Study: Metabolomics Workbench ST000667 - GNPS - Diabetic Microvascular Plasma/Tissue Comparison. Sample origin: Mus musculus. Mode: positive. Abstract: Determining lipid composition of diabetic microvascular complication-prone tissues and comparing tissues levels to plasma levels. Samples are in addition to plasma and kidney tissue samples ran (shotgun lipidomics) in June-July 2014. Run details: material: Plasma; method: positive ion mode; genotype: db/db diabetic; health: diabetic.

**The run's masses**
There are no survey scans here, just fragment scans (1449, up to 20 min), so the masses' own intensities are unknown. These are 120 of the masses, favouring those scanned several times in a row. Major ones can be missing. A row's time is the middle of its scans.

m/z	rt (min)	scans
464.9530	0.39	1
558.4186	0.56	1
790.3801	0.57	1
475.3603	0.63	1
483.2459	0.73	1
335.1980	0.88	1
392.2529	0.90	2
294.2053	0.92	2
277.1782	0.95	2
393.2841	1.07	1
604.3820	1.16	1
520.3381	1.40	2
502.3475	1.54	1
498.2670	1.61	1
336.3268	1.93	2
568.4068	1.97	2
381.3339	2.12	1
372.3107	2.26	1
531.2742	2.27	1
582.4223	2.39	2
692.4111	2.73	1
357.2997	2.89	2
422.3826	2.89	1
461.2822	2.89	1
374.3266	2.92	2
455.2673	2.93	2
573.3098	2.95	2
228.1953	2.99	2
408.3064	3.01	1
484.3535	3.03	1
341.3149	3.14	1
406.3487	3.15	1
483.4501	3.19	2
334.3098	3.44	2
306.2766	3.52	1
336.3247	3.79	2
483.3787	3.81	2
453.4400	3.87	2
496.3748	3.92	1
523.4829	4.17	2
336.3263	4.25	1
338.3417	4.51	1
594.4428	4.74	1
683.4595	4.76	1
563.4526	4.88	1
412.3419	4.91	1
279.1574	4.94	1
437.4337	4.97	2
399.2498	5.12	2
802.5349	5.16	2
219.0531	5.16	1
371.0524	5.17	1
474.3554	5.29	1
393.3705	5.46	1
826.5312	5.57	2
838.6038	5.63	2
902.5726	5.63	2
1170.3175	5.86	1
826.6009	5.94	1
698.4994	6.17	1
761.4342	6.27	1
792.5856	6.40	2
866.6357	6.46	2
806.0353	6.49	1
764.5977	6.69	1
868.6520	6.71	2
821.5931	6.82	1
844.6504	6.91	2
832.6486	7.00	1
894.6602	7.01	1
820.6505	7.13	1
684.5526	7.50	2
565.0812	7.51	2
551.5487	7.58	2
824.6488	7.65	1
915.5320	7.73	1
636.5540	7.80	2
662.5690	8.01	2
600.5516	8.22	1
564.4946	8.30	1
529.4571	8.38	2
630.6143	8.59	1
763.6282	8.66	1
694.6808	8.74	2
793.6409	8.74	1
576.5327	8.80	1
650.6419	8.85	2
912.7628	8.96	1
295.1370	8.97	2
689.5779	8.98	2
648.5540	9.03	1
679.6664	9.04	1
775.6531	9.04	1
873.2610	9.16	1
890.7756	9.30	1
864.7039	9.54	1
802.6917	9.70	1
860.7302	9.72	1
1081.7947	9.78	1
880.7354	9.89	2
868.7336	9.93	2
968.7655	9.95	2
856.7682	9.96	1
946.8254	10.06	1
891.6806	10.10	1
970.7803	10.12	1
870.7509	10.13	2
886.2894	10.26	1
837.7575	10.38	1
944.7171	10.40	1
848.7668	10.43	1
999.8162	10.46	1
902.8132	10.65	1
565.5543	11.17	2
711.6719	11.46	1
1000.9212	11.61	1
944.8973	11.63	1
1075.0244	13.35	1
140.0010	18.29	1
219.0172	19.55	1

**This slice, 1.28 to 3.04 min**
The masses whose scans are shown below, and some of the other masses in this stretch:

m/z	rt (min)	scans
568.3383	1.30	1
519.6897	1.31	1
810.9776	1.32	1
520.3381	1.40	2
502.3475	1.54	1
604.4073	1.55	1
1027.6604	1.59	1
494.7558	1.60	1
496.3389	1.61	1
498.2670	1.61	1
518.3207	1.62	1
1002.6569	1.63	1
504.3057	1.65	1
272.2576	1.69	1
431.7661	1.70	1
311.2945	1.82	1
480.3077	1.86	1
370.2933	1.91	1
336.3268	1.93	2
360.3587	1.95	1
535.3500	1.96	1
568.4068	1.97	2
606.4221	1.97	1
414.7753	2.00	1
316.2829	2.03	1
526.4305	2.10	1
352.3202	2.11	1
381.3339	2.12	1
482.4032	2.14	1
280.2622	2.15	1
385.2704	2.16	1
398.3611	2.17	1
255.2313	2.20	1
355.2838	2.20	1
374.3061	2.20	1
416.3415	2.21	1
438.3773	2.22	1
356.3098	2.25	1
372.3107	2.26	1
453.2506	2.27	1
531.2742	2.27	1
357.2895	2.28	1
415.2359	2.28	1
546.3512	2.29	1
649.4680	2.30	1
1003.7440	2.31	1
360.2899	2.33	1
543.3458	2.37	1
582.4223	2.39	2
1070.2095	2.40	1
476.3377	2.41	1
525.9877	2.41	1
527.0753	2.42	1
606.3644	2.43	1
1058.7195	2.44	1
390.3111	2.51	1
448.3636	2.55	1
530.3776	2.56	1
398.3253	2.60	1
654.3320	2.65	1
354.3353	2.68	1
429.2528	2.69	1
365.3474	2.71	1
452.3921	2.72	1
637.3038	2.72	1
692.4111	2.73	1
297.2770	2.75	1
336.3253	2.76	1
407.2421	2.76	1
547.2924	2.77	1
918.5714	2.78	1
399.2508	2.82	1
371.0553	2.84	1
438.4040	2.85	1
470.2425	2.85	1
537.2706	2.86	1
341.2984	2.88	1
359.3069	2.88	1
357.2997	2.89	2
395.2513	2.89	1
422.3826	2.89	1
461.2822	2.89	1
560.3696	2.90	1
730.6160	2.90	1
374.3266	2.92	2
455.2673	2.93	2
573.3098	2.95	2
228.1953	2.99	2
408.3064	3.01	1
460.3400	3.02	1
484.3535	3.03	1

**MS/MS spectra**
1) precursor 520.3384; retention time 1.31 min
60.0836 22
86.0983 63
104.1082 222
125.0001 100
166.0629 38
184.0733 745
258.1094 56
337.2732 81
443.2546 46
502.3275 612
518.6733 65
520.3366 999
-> LPC 18:2, C26H50NO7P, [M+H]+; lysophosphatidylcholine by its class-specific fragments.
Peaks:
m/z 125.0001 C2H6O4P+
m/z 166.0629 C5H13NO3P+
m/z 184.0733 C5H15NO4P+
m/z 258.1094 C8H21NO6P+
m/z 337.2732 C21H37O3+
m/z 443.2546 C23H40O6P+
m/z 502.3275 C26H49NO6P+
m/z 520.3366 C26H51NO7P+ precursor

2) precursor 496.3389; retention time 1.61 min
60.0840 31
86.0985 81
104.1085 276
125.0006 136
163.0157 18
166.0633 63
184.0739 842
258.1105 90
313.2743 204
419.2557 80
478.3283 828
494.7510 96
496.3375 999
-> The ion is C24H51NO7P+. Class: Glycerophospholipids.
Peaks:
m/z 125.0006 C2H6O4P+
m/z 166.0633 C5H13NO3P+
m/z 184.0739 C5H15NO4P+
m/z 258.1105 C8H21NO6P+
m/z 313.2743 C19H37O3+
m/z 419.2557 C21H40O6P+
m/z 478.3283 C24H49NO6P+
m/z 496.3375 C24H51NO7P+ precursor

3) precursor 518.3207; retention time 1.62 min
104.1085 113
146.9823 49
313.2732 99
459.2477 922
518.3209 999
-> [M+Na]+ of LPC 16:0, C24H50NO7P; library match, given at the level the spectrum supports. Class: lysophosphatidylcholine.
Peaks:
m/z 146.9823 C2H5NaO4P+
m/z 313.2732 C19H37O3+
m/z 459.2477 C21H41NaO7P+
m/z 518.3209 C24H50NNaO7P+ precursor

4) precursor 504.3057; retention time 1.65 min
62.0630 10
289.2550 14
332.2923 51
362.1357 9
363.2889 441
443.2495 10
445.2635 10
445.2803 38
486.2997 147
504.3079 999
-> Lipid: LPE 20:3 (C25H46NO7P, [M+H]+).
Peaks:
m/z 363.2889 C23H39O3+
m/z 486.2997 C25H45NO6P+
m/z 504.3079 C25H47NO7P+ precursor

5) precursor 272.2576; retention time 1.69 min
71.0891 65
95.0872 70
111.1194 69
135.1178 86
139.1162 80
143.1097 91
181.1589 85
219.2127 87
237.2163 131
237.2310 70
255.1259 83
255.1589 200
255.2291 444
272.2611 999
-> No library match. No confident formula.

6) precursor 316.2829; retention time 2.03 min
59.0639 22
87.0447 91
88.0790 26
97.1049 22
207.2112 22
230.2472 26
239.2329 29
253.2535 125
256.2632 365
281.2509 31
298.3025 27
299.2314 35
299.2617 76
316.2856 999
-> The ion is C18H38NO3+.
Possible structures for C18H34O3 [M+NH4]+ (probability):
FA 18:1+1O, CCCCCCCCC1OC1CCCCCCCC(=O)O (0.07)
3-oxooctadecanoic acid, CCCCCCCCCCCCCCCC(=O)CC(=O)O (0.04)
something else (0.89)
Peaks:
m/z 87.0447 C4H7O2+
m/z 207.2112 C15H27+
m/z 230.2472 C14H32NO+
m/z 253.2535 C17H33O+
m/z 256.2632 C16H34NO+
m/z 316.2856 C18H38NO3+ precursor

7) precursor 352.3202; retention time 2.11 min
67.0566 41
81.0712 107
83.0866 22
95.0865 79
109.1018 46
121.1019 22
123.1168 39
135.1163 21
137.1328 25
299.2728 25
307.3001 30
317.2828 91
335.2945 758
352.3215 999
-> The ion is C22H42NO2+.
Peaks:
m/z 95.0865 C7H11+
m/z 109.1018 C8H13+
m/z 123.1168 C9H15+
m/z 317.2828 C22H37O+
m/z 335.2945 C22H39O2+
m/z 352.3215 C22H42NO2+ precursor

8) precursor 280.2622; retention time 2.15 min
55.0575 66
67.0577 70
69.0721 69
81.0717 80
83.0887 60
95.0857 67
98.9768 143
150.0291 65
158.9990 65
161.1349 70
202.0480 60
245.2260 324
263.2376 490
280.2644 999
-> The ion is C18H34NO+.
Peaks:
m/z 95.0857 C7H11+
m/z 245.2260 C18H29+
m/z 263.2376 C18H31O+
m/z 280.2644 C18H34NO+ precursor

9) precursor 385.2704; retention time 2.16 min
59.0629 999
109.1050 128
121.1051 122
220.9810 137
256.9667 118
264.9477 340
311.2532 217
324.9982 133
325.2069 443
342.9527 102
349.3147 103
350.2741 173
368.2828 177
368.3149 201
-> Ion formula probably C23H38NaO3+. The call may need more than this one scan.

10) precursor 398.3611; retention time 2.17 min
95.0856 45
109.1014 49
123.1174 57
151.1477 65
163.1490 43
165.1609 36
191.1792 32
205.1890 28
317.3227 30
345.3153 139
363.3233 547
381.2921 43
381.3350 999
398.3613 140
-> C24H48NO3+; most likely C24H44O3 as [M+NH4]+. No structure assigned.
Possible structures for C24H44O3 [M+NH4]+ (probability):
O=C1CCCCCCCCCCCCCCCCCCC(=O)OCCCC1 (in silico) (0.07)
something else (0.93)
Peaks:
m/z 95.0856 C7H11+
m/z 109.1014 C8H13+
m/z 123.1174 C9H15+
m/z 151.1477 C11H19+
m/z 163.1490 C12H19+
m/z 345.3153 C24H41O+
m/z 363.3233 C24H43O2+
m/z 381.3350 C24H45O3+
m/z 398.3613 C24H48NO3+ precursor

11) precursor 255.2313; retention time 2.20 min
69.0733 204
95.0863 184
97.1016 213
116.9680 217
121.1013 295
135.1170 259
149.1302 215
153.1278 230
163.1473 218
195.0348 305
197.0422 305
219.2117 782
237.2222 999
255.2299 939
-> The ion is C16H31O2+.
Peaks:
m/z 95.0863 C7H11+
m/z 97.1016 C7H13+
m/z 121.1013 C9H13+
m/z 135.1170 C10H15+
m/z 153.1278 C10H17O+
m/z 219.2117 C16H27+
m/z 237.2222 C16H29O+
m/z 255.2299 C16H31O2+ precursor

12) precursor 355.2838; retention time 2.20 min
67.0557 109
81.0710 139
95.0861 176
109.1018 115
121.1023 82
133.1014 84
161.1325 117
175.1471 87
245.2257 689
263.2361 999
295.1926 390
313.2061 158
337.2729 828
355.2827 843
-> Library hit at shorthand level: MG 18:2 | C21H38O4 | [M+H]+.
Peaks:
m/z 95.0861 C7H11+
m/z 109.1018 C8H13+
m/z 133.1014 C10H13+
m/z 161.1325 C12H17+
m/z 175.1471 C13H19+
m/z 245.2257 C18H29+
m/z 263.2361 C18H31O+
m/z 337.2729 C21H37O3+
m/z 355.2827 C21H39O4+ precursor

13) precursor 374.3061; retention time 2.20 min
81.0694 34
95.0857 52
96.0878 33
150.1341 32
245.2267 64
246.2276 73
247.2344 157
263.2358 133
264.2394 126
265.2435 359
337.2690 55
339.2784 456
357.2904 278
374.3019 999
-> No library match. No confident formula. Low-mass fragments fit 95.0857 C7H11+, 81.0694 C6H9+.

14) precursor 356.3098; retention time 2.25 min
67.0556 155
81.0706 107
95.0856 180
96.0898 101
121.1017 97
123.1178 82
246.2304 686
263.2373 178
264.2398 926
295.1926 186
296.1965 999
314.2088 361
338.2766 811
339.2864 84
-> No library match. No confident formula. Low-mass fragments fit 123.1178 C9H15+, 121.1017 C9H13+, 95.0856 C7H11+, 81.0706 C6H9+.

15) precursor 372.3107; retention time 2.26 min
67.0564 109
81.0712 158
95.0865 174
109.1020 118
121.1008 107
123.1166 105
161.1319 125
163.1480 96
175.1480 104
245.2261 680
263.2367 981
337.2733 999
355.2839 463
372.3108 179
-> Elutes with scan 12, and together they fit one molecule, C21H38O4, as [M+H]+ there and [M+NH4]+ here. Level 3: C21H38O4 | [M+NH4]+ | MG 18:2 or isomer. Double-bond position and branching are not determined. Compound class: monoacylglycerol.
Peaks:
m/z 95.0865 C7H11+
m/z 109.1020 C8H13+
m/z 121.1008 C9H13+
m/z 123.1166 C9H15+
m/z 161.1319 C12H17+
m/z 163.1480 C12H19+
m/z 175.1480 C13H19+
m/z 245.2261 C18H29+
m/z 263.2367 C18H31O+
m/z 337.2733 C21H37O3+
m/z 372.3108 C21H42NO4+ precursor

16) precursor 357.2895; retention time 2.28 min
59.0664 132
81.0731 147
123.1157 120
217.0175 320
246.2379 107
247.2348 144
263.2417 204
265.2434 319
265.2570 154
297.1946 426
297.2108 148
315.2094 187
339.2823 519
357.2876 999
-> Ion formula probably C21H39O4+. What was isolated is the M+2 isotope of that ion.

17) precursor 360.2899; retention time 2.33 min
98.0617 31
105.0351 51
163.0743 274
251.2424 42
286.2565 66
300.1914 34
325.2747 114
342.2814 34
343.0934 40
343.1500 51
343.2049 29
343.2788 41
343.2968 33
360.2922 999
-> Ion formula probably C23H38NO2+. The call may need more than this one scan.
Peaks:
m/z 163.0743 C10H11O2+
m/z 325.2747 C23H35N+•
m/z 342.2814 C23H36NO+
m/z 360.2922 C23H38NO2+ precursor

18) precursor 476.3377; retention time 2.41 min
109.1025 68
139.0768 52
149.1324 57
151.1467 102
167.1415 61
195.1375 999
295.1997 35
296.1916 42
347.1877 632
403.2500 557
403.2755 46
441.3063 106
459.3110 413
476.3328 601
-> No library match. No confident formula. Losses from the precursor: NH3 to 459.3110. Low-mass fragments fit 149.1324 C11H17+.

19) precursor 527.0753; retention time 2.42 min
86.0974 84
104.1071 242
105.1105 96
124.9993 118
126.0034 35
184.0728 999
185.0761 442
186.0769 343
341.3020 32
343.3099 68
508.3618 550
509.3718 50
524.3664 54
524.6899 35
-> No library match. No confident formula. Low-mass fragments fit 104.1071 C5H14NO+, 86.0974 C5H12N+.

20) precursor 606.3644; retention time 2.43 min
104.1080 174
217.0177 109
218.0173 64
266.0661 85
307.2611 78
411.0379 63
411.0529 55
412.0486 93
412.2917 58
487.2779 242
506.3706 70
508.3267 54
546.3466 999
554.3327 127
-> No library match. No confident formula. Losses from the precursor: C2H4O2 to 546.3466. Low-mass fragments fit 104.1080 C5H14NO+.

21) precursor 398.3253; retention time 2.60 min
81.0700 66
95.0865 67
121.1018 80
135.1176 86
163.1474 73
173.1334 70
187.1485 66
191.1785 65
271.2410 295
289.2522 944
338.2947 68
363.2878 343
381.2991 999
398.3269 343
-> The ion is C23H44NO4+.
Peaks:
m/z 81.0700 C6H9+
m/z 95.0865 C7H11+
m/z 121.1018 C9H13+
m/z 135.1176 C10H15+
m/z 163.1474 C12H19+
m/z 173.1334 C13H17+
m/z 187.1485 C14H19+
m/z 191.1785 C14H23+
m/z 271.2410 C20H31+
m/z 289.2522 C20H33O+
m/z 363.2878 C23H39O3+
m/z 381.2991 C23H41O4+
m/z 398.3269 C23H44NO4+ precursor

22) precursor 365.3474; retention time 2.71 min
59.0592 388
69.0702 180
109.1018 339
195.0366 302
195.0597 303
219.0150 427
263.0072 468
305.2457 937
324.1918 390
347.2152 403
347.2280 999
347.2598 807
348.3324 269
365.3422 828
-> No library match. No confident formula. Low-mass fragments fit 109.1018 C8H13+, 69.0702 C5H9+.

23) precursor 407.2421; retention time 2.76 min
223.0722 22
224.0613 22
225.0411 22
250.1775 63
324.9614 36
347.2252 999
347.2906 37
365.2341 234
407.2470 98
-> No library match. Formula candidates: C24H31N4O2+ 0.38. Losses from the precursor: C2H2O to 365.2341.

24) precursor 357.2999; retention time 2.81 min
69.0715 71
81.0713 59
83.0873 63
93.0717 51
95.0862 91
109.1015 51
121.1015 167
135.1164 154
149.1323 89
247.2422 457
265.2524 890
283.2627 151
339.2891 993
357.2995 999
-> MG 18:1, C21H40O4, [M+H]+ (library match). (monoacylglycerol).
Peaks:
m/z 95.0862 C7H11+
m/z 109.1015 C8H13+
m/z 121.1015 C9H13+
m/z 135.1164 C10H15+
m/z 149.1323 C11H17+
m/z 247.2422 C18H31+
m/z 265.2524 C18H33O+
m/z 283.2627 C18H35O2+
m/z 339.2891 C21H39O3+
m/z 357.2995 C21H41O4+ precursor

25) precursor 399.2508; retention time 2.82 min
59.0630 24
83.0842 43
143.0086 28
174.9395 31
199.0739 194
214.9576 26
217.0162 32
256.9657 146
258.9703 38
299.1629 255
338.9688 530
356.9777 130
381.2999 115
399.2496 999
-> Ion formula probably C18H40O7P+. A better scan would help confirm this.

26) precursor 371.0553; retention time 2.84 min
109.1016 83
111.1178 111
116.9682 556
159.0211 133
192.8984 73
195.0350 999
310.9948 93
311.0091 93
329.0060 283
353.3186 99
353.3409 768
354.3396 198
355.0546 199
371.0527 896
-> Reads as metal adduct ion. A better scan would help confirm this.

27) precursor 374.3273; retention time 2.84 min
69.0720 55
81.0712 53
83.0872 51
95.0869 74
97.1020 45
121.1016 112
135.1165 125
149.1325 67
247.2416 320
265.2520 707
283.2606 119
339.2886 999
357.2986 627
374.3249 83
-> Comes out with scan 24, and the two masses fit one molecule, C21H40O4, as [M+H]+ there and [M+NH4]+ here. So this ion is probably C21H44NO4+.
Peaks:
m/z 97.1020 C7H13+
m/z 121.1016 C9H13+
m/z 135.1165 C10H15+
m/z 149.1325 C11H17+
m/z 247.2416 C18H31+
m/z 265.2520 C18H33O+
m/z 339.2886 C21H39O3+
m/z 357.2986 C21H41O4+
m/z 374.3249 C21H44NO4+ precursor

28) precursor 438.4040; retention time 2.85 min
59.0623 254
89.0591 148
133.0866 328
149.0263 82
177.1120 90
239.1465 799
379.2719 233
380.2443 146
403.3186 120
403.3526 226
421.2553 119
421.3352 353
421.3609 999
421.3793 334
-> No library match. No confident formula. Losses from the precursor: NH3 to 421.3793. Low-mass fragments fit 133.0866 C6H13O3+, 89.0591 C4H9O2+.

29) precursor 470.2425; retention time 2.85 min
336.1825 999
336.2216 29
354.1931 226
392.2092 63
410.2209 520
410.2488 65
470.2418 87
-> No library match. Formula candidates: C29H32N3O3+ 0.15.

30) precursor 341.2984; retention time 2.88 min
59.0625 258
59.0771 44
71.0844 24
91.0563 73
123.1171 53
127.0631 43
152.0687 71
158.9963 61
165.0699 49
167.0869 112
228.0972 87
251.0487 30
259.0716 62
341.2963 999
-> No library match. No confident formula. Low-mass fragments fit 123.1171 C9H15+.

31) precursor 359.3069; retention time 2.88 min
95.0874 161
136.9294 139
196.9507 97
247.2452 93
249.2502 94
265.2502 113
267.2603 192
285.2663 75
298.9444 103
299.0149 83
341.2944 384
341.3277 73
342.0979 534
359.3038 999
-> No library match. No confident formula.

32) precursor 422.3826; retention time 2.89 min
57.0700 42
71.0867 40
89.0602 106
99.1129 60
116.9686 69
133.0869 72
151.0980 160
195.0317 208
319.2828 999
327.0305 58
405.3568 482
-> C23H52NO5+; most likely C23H48O5 as [M+NH4]+. No structure assigned. Class: Organooxygen compounds.
Peaks:
m/z 57.0700 C4H9+
m/z 319.2828 C18H39O4+
m/z 405.3568 C23H49O5+

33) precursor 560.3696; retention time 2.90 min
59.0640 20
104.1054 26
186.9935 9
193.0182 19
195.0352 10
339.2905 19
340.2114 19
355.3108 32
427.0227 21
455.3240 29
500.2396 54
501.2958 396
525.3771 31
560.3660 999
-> Ion formula probably C27H56NNaO7P+. This ion alone may not settle the call.
Peaks:
m/z 339.2905 C21H39O3+
m/z 501.2958 C24H47NaO7P+
m/z 560.3660 C27H56NNaO7P+ precursor

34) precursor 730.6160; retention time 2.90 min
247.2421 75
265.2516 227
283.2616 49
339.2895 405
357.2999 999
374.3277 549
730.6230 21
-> Comes out with scan 24, and the two masses fit one molecule, C21H40O4, as [M+H]+ there and [2M+NH4]+ here. Probably MG 18:1, C21H40O4, as [2M+NH4]+. This ion alone may not settle the call.
Peaks:
m/z 247.2421 C18H31+
m/z 265.2516 C18H33O+
m/z 283.2616 C18H35O2+
m/z 339.2895 C21H39O3+
m/z 357.2999 C21H41O4+
m/z 374.3277 C21H44NO4+
m/z 730.6230 C42H84NO8+ precursor

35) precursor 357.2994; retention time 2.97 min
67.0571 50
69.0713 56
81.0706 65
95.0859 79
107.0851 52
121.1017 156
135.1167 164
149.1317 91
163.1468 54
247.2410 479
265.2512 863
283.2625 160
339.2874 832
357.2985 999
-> Lipid MG 18:1 (C21H40O4, [M+H]+), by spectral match.
Peaks:
m/z 81.0706 C6H9+
m/z 95.0859 C7H11+
m/z 107.0851 C8H11+
m/z 121.1017 C9H13+
m/z 135.1167 C10H15+
m/z 149.1317 C11H17+
m/z 247.2410 C18H31+
m/z 265.2512 C18H33O+
m/z 283.2625 C18H35O2+
m/z 339.2874 C21H39O3+
m/z 357.2985 C21H41O4+ precursor

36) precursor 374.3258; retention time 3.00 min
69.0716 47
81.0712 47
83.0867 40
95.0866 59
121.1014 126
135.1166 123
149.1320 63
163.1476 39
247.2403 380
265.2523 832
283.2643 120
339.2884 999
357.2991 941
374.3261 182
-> Elutes with scan 24, and together they fit one molecule, C21H40O4, as [M+H]+ there and [M+NH4]+ here. Lipid MG 18:1 (C21H40O4, [M+NH4]+); chains and positions are not fixed.
Peaks:
m/z 121.1014 C9H13+
m/z 135.1166 C10H15+
m/z 149.1320 C11H17+
m/z 247.2403 C18H31+
m/z 265.2523 C18H33O+
m/z 283.2643 C18H35O2+
m/z 339.2884 C21H39O3+
m/z 357.2991 C21H41O4+
m/z 374.3261 C21H44NO4+ precursor

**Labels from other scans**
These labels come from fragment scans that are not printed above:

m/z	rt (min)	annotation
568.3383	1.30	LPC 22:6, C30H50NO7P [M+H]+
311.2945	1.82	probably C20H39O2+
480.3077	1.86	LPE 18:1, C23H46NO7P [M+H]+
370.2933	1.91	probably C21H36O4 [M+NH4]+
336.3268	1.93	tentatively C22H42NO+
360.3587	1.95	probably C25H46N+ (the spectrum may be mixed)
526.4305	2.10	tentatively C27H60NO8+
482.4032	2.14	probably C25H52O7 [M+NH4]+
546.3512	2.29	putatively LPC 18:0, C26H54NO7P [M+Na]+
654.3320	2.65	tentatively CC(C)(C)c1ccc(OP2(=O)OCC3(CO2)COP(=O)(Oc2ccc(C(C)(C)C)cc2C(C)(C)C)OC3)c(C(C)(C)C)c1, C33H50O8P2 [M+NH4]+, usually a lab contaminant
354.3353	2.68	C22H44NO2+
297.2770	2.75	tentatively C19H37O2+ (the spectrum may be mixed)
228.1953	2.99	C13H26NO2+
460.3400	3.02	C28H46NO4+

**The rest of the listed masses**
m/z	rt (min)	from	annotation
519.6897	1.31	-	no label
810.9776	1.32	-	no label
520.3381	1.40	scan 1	LPC 18:2, C26H50NO7P [M+H]+
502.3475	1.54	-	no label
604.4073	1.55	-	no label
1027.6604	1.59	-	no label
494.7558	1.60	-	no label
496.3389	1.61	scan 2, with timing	probably [M+H]+ of the molecule that gives 518.3207 (putatively LPC 16:0)
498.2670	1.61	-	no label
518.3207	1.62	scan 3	putatively LPC 16:0, C24H50NO7P [M+Na]+
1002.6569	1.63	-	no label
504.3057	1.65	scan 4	LPE 20:3, C25H46NO7P [M+H]+
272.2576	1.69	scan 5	no label
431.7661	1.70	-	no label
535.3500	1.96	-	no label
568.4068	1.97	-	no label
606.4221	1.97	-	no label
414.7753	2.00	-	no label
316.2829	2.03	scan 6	C18H38NO3+
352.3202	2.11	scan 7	C22H42NO2+
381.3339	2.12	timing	probably [M+H]+ of the molecule that gives 398.3611 (C24H44O3)
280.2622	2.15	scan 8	C18H34NO+
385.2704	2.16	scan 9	tentatively C23H38NaO3+
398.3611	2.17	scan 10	probably C24H44O3 [M+NH4]+
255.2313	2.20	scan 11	C16H31O2+
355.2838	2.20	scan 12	putatively MG 18:2, C21H38O4 [M+H]+
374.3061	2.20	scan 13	no label
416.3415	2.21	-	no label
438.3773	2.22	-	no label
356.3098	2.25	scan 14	no label
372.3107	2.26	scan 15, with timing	probably [M+NH4]+ of the molecule that gives 355.2838 (putatively MG 18:2)
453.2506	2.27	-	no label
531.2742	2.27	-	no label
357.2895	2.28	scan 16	perhaps an isotope peak of C21H39O4+
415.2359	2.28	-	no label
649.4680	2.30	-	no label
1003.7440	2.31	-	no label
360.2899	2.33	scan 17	tentatively C23H38NO2+
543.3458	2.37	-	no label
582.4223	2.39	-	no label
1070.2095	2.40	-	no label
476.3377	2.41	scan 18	no label
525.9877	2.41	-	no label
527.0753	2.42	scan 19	no label
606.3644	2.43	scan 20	no label
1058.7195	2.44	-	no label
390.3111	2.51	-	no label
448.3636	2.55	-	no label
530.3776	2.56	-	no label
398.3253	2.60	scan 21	C23H44NO4+
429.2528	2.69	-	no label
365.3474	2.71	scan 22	no label
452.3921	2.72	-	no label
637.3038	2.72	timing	probably [M+H]+ of the molecule that gives 654.3320 (C33H50O8P2), usually a lab contaminant
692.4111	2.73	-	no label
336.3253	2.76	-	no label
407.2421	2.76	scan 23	no label
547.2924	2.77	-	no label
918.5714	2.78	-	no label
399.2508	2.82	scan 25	tentatively C18H40O7P+
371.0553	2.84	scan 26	probably a metal adduct ion
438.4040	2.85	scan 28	no label
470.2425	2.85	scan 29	no label
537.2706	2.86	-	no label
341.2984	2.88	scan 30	no label
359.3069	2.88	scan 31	no label
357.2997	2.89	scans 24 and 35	putatively MG 18:1, C21H40O4 [M+H]+
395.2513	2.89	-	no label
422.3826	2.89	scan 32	probably C23H48O5 [M+NH4]+
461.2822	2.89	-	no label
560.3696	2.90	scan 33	tentatively C27H56NNaO7P+
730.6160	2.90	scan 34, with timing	probably [2M+NH4]+ of the molecule that gives 357.2997 (putatively MG 18:1)
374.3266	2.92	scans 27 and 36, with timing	probably [M+NH4]+ of the molecule that gives 357.2997 (putatively MG 18:1)
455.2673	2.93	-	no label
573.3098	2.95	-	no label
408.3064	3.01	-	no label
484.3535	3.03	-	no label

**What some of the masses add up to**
- At 1.62 min, 2 masses probably come from one molecule, putatively LPC 16:0 (C24H50NO7P): 518.3207 [M+Na]+ and 496.3389 [M+H]+.
- At 2.17 min, 2 masses probably come from one molecule, C24H44O3: 398.3611 [M+NH4]+ and 381.3339 [M+H]+.
- At 2.20 min, 2 masses probably come from one molecule, putatively MG 18:2 (C21H38O4): 355.2838 [M+H]+ and 372.3107 [M+NH4]+.
- At 2.65 min, 2 masses probably come from one molecule, tentatively CC(C)(C)c1ccc(OP2(=O)OCC3(CO2)COP(=O)(Oc2ccc(C(C)(C)C)cc2C(C)(C)C)OC3)c(C(C)(C)C)c1 (C33H50O8P2), usually a lab contaminant: 654.3320 [M+NH4]+ and 637.3038 [M+H]+.
- At 2.89 min, 3 masses probably come from one molecule, putatively MG 18:1 (C21H40O4): 357.2997 [M+H]+, 374.3266 [M+NH4]+ and 730.6160 [2M+NH4]+.